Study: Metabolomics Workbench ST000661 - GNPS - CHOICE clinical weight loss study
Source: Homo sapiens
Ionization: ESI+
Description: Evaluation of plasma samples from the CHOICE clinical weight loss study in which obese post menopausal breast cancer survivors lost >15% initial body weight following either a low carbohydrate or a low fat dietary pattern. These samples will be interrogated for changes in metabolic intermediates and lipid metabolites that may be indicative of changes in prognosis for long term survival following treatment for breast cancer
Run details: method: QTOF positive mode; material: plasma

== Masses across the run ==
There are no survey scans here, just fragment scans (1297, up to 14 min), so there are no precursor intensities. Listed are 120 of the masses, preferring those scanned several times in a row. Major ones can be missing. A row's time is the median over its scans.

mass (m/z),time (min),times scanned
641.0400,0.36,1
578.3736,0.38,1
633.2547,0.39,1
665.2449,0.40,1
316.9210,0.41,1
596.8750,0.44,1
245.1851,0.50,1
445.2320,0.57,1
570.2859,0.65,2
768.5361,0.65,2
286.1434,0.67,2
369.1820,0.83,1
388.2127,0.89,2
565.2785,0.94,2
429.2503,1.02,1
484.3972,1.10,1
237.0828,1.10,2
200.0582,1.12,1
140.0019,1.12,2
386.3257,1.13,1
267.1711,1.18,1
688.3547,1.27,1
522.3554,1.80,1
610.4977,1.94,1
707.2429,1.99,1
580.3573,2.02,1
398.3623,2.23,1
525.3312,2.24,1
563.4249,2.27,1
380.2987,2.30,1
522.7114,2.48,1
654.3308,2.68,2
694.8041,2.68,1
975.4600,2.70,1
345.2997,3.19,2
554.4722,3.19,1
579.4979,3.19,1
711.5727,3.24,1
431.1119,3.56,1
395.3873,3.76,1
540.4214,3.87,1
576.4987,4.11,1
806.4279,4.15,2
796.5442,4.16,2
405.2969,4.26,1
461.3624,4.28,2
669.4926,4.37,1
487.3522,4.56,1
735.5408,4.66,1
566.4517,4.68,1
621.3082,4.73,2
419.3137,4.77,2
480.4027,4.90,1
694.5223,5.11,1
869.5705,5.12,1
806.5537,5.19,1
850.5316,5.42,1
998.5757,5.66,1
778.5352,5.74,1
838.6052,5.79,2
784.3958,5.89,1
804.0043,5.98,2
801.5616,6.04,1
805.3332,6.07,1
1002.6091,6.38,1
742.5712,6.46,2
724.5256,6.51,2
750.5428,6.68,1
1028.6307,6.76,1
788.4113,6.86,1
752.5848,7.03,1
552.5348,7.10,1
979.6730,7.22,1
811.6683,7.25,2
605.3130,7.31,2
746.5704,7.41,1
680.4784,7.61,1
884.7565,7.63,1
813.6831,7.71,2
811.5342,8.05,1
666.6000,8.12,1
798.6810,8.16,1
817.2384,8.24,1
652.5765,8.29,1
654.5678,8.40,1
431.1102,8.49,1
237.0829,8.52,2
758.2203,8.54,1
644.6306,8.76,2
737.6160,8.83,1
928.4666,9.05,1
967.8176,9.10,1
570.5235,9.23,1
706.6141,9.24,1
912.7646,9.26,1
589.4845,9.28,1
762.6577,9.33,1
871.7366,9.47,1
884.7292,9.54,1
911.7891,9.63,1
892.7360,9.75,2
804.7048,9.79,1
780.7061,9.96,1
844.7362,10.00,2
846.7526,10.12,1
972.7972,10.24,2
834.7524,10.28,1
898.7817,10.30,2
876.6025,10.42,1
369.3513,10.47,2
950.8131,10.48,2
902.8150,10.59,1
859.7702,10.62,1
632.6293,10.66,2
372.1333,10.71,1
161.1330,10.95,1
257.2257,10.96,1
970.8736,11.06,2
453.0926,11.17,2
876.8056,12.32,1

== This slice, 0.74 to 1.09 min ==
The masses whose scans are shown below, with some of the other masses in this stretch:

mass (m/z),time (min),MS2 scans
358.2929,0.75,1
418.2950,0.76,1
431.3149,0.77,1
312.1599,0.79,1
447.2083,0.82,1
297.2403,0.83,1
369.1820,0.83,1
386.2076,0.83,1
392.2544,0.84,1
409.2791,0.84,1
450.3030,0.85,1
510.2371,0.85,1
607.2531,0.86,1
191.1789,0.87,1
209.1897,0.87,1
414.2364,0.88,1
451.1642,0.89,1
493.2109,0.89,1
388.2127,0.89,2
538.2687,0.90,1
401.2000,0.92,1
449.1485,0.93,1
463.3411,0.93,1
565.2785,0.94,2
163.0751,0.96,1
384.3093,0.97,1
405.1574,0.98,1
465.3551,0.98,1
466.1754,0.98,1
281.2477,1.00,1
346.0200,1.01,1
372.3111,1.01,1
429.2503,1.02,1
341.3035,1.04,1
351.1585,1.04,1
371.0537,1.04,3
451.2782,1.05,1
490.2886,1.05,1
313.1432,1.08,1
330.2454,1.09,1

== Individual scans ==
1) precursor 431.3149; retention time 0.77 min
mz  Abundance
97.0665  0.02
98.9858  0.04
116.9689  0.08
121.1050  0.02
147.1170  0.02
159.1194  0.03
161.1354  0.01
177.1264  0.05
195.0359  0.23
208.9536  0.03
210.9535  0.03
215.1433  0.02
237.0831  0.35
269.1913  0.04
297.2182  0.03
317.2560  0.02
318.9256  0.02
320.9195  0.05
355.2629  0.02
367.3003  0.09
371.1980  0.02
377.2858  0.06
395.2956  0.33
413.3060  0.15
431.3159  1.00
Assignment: Best ion formula, uncertain: C27H43O4+. A better scan would help confirm this.

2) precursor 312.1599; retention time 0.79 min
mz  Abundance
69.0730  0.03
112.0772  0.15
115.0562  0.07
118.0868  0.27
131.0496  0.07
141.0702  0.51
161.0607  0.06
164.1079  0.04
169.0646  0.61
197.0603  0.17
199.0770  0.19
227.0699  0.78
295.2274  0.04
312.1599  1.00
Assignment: Likely Piperettine, O=C(C=CC=CC=Cc1ccc2c(c1)OCO2)N1CCCCC1 (C19H21NO3, [M+H]+). Class: Benzodioxoles.
Peaks:
- 118.0868 = C5H12NO2+
- 131.0496 = C9H7O+
- 141.0702 = C11H9+
- 161.0607 = C10H9O2+
- 164.1079 = C10H14NO+ (piece *C=CC=CC(=O)N1CCCCC1)
- 169.0646 = C12H9O+
- 197.0603 = C13H9O2+
- 199.0770 = C13H11O2+ (piece *C=CC=CC=Cc1ccc2c(c1)OCO2)
- 227.0699 = C14H11O3+ (piece *C(=O)C=CC=CC=Cc1ccc2c(c1)OCO2)
- 312.1599 = precursor
Ranked candidates for C19H21NO3 [M+H]+:
- Piperettine, O=C(C=CC=CC=Cc1ccc2c(c1)OCO2)N1CCCCC1: 0.71
- none of these: 0.29

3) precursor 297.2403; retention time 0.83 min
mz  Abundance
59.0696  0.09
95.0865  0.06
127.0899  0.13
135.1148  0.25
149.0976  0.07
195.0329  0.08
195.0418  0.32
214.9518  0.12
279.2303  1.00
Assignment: Ion formula C18H33O3+; adduct and structure open. A better scan would help confirm this.

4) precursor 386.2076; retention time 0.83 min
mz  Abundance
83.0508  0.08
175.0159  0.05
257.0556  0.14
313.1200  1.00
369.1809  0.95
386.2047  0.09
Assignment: Formula candidates: C21H28N3O4+, score 0.73. Under C21H28N3O4+: peaks explained: 369.1809 C21H25N2O4+, 313.1200 C17H17N2O4+, 257.0556 C13H9N2O4+. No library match.

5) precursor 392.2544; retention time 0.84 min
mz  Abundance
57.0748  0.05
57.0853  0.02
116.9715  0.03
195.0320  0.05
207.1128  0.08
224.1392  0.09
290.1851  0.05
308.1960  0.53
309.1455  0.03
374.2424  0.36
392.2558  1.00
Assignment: Ion C21H34N3O4+, likely [M+H]+ of C21H33N3O4; structure open.
Peaks:
- 207.1128 = C11H15N2O2+
- 224.1392 = C11H18N3O2+
- 308.1960 = C16H26N3O3+ (C5H8O lost)
- 374.2424 = C21H32N3O3+ (H2O lost)
- 392.2558 = precursor
Ranked candidates for C21H33N3O4 [M+H]+:
- CC(C)(C)C(=O)Nc1cc(NC(=O)C(C)(C)C)c(O)c(NC(=O)C(C)(C)C)c1 (in silico): 0.19
- none of these: 0.81

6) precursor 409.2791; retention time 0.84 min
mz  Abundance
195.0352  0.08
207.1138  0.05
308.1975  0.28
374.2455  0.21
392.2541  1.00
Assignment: Comes out with scan 5, and the two masses fit one molecule, C21H33N3O4, as [M+H]+ there and [M+NH4]+ here. That would make the ion C21H37N4O4+.
Peaks:
- 207.1138 = C11H15N2O2+
- 308.1975 = C16H26N3O3+
- 374.2455 = C21H32N3O3+ (H2O + NH3 lost)
- 392.2541 = C21H34N3O4+ (NH3 lost)
Ranked candidates for C21H33N3O4 [M+NH4]+:
- CC(C)(C)C(=O)Nc1cc(NC(=O)C(C)(C)C)c(O)c(NC(=O)C(C)(C)C)c1 (in silico): 0.17
- none of these: 0.83

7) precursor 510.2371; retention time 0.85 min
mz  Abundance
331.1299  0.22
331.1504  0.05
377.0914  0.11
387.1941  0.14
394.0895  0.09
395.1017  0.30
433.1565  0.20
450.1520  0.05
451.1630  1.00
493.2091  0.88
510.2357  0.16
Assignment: Ion C22H42NO8P2+, likely [M+NH4]+ of C22H38O8P2; structure open. A better scan would help confirm this.
Peaks:
- 395.1017 = C15H25O8P2+
- 433.1565 = C19H31O7P2+
- 451.1630 = C19H33O8P2+ (C3H9N lost)
- 510.2357 = precursor

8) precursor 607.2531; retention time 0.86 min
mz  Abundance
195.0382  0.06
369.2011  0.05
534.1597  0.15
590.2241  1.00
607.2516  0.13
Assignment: No formula scored well. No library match.

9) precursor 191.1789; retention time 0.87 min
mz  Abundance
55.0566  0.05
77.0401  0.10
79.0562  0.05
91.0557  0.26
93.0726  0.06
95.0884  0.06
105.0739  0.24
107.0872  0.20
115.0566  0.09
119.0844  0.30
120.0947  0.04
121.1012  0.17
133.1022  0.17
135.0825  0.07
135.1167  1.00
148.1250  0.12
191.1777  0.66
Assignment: Mass differences fit C4H8 to 135.1167. Fragments with one fitting formula: 135.1167 C10H15+, 133.1022 C10H13+, 121.1012 C9H13+. Formula candidates: C14H23+, score 0.46. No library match.

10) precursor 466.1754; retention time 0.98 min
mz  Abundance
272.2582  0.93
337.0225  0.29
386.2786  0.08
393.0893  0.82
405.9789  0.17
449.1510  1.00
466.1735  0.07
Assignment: C21H34NNaO5PS+ fits the precursor's mass; [M+Na]+ of C21H34NO5PS. Structure not assigned.
Peaks:
- 393.0893 = C17H23NaO5PS+ (C4H11N lost)
- 449.1510 = C21H31NaO5PS+ (NH3 lost)

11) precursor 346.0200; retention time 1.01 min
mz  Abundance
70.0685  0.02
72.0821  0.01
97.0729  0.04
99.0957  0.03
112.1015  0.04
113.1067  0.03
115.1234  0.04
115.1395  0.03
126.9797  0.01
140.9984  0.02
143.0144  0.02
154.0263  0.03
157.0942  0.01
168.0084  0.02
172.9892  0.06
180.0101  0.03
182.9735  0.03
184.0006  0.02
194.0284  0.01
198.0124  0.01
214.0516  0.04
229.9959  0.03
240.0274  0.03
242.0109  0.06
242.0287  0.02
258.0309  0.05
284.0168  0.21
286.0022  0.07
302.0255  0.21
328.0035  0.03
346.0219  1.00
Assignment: Best ion formula, uncertain: C10H13NNaO9S+.

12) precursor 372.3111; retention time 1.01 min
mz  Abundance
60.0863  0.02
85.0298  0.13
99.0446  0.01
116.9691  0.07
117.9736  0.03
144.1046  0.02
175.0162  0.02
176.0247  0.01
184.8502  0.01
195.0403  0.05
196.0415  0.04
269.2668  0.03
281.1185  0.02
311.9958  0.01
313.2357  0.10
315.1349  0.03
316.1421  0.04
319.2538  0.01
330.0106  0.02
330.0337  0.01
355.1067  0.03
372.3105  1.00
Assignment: Ion formula C21H42NO4+; adduct and structure open.

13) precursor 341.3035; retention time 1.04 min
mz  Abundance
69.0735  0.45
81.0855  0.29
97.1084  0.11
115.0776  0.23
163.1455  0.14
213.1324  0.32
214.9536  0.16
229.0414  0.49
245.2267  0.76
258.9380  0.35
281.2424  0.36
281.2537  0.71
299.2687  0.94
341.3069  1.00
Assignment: Ion formula C21H41O3+; adduct and structure open. A better scan would help confirm this.

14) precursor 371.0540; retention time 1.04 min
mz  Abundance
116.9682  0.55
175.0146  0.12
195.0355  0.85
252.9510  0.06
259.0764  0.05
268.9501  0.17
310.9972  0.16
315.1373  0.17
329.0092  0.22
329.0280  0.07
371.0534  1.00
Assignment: Likely metal adduct ion.

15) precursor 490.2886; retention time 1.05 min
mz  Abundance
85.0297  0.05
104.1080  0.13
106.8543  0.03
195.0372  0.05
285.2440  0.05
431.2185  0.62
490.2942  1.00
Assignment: A weak lead: LPC 14:0, C22H46NO7P, [M+Na]+.
Peaks:
- 104.1080 = C5H14NO+
- 285.2440 = C17H33O3+
- 431.2185 = C19H37NaO7P+ (C3H9N lost)
- 490.2942 = precursor

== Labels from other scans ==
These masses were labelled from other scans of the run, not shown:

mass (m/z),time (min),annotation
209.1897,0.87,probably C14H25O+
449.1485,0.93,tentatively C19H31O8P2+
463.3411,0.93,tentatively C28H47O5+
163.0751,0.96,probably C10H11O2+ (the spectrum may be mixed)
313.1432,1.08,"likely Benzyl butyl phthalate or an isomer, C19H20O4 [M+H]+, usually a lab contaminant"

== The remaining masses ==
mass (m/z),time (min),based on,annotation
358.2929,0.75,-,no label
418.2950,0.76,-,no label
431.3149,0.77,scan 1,tentatively C27H43O4+
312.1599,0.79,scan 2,"likely Piperettine, C19H21NO3 [M+H]+"
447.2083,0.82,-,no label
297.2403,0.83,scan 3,probably C18H33O3+
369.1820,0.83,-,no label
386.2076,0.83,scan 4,no label
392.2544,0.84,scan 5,probably C21H33N3O4 [M+H]+
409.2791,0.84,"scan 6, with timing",probably [M+NH4]+ of the molecule that gives 392.2544 (C21H33N3O4)
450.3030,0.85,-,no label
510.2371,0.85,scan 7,probably C22H38O8P2 [M+NH4]+
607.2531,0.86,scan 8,no label
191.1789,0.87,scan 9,no label
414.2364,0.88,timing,probably [M+Na]+ of the molecule that gives 392.2544 (C21H33N3O4)
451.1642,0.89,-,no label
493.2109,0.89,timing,probably [M+H]+ of the molecule that gives 510.2371 (C22H38O8P2)
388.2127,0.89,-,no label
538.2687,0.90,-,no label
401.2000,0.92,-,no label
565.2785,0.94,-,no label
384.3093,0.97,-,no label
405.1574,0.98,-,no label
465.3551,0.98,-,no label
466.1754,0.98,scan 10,probably C21H34NO5PS [M+Na]+
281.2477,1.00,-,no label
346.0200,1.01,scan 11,tentatively C10H13NNaO9S+
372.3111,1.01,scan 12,probably C21H42NO4+
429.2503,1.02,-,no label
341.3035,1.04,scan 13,probably C21H41O3+
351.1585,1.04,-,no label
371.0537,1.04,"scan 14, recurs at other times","probably a metal adduct ion (perhaps background, or a peak's tail)"
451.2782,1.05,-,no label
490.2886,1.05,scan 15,"tentatively LPC 14:0, C22H46NO7P [M+Na]+"
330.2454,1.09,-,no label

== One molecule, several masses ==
- At 0.84 min, 3 masses probably come from one molecule, C21H33N3O4: 392.2544 [M+H]+, 414.2364 [M+Na]+ and 409.2791 [M+NH4]+.
- At 0.85 min, 2 masses probably come from one molecule, C22H38O8P2: 510.2371 [M+NH4]+ and 493.2109 [M+H]+.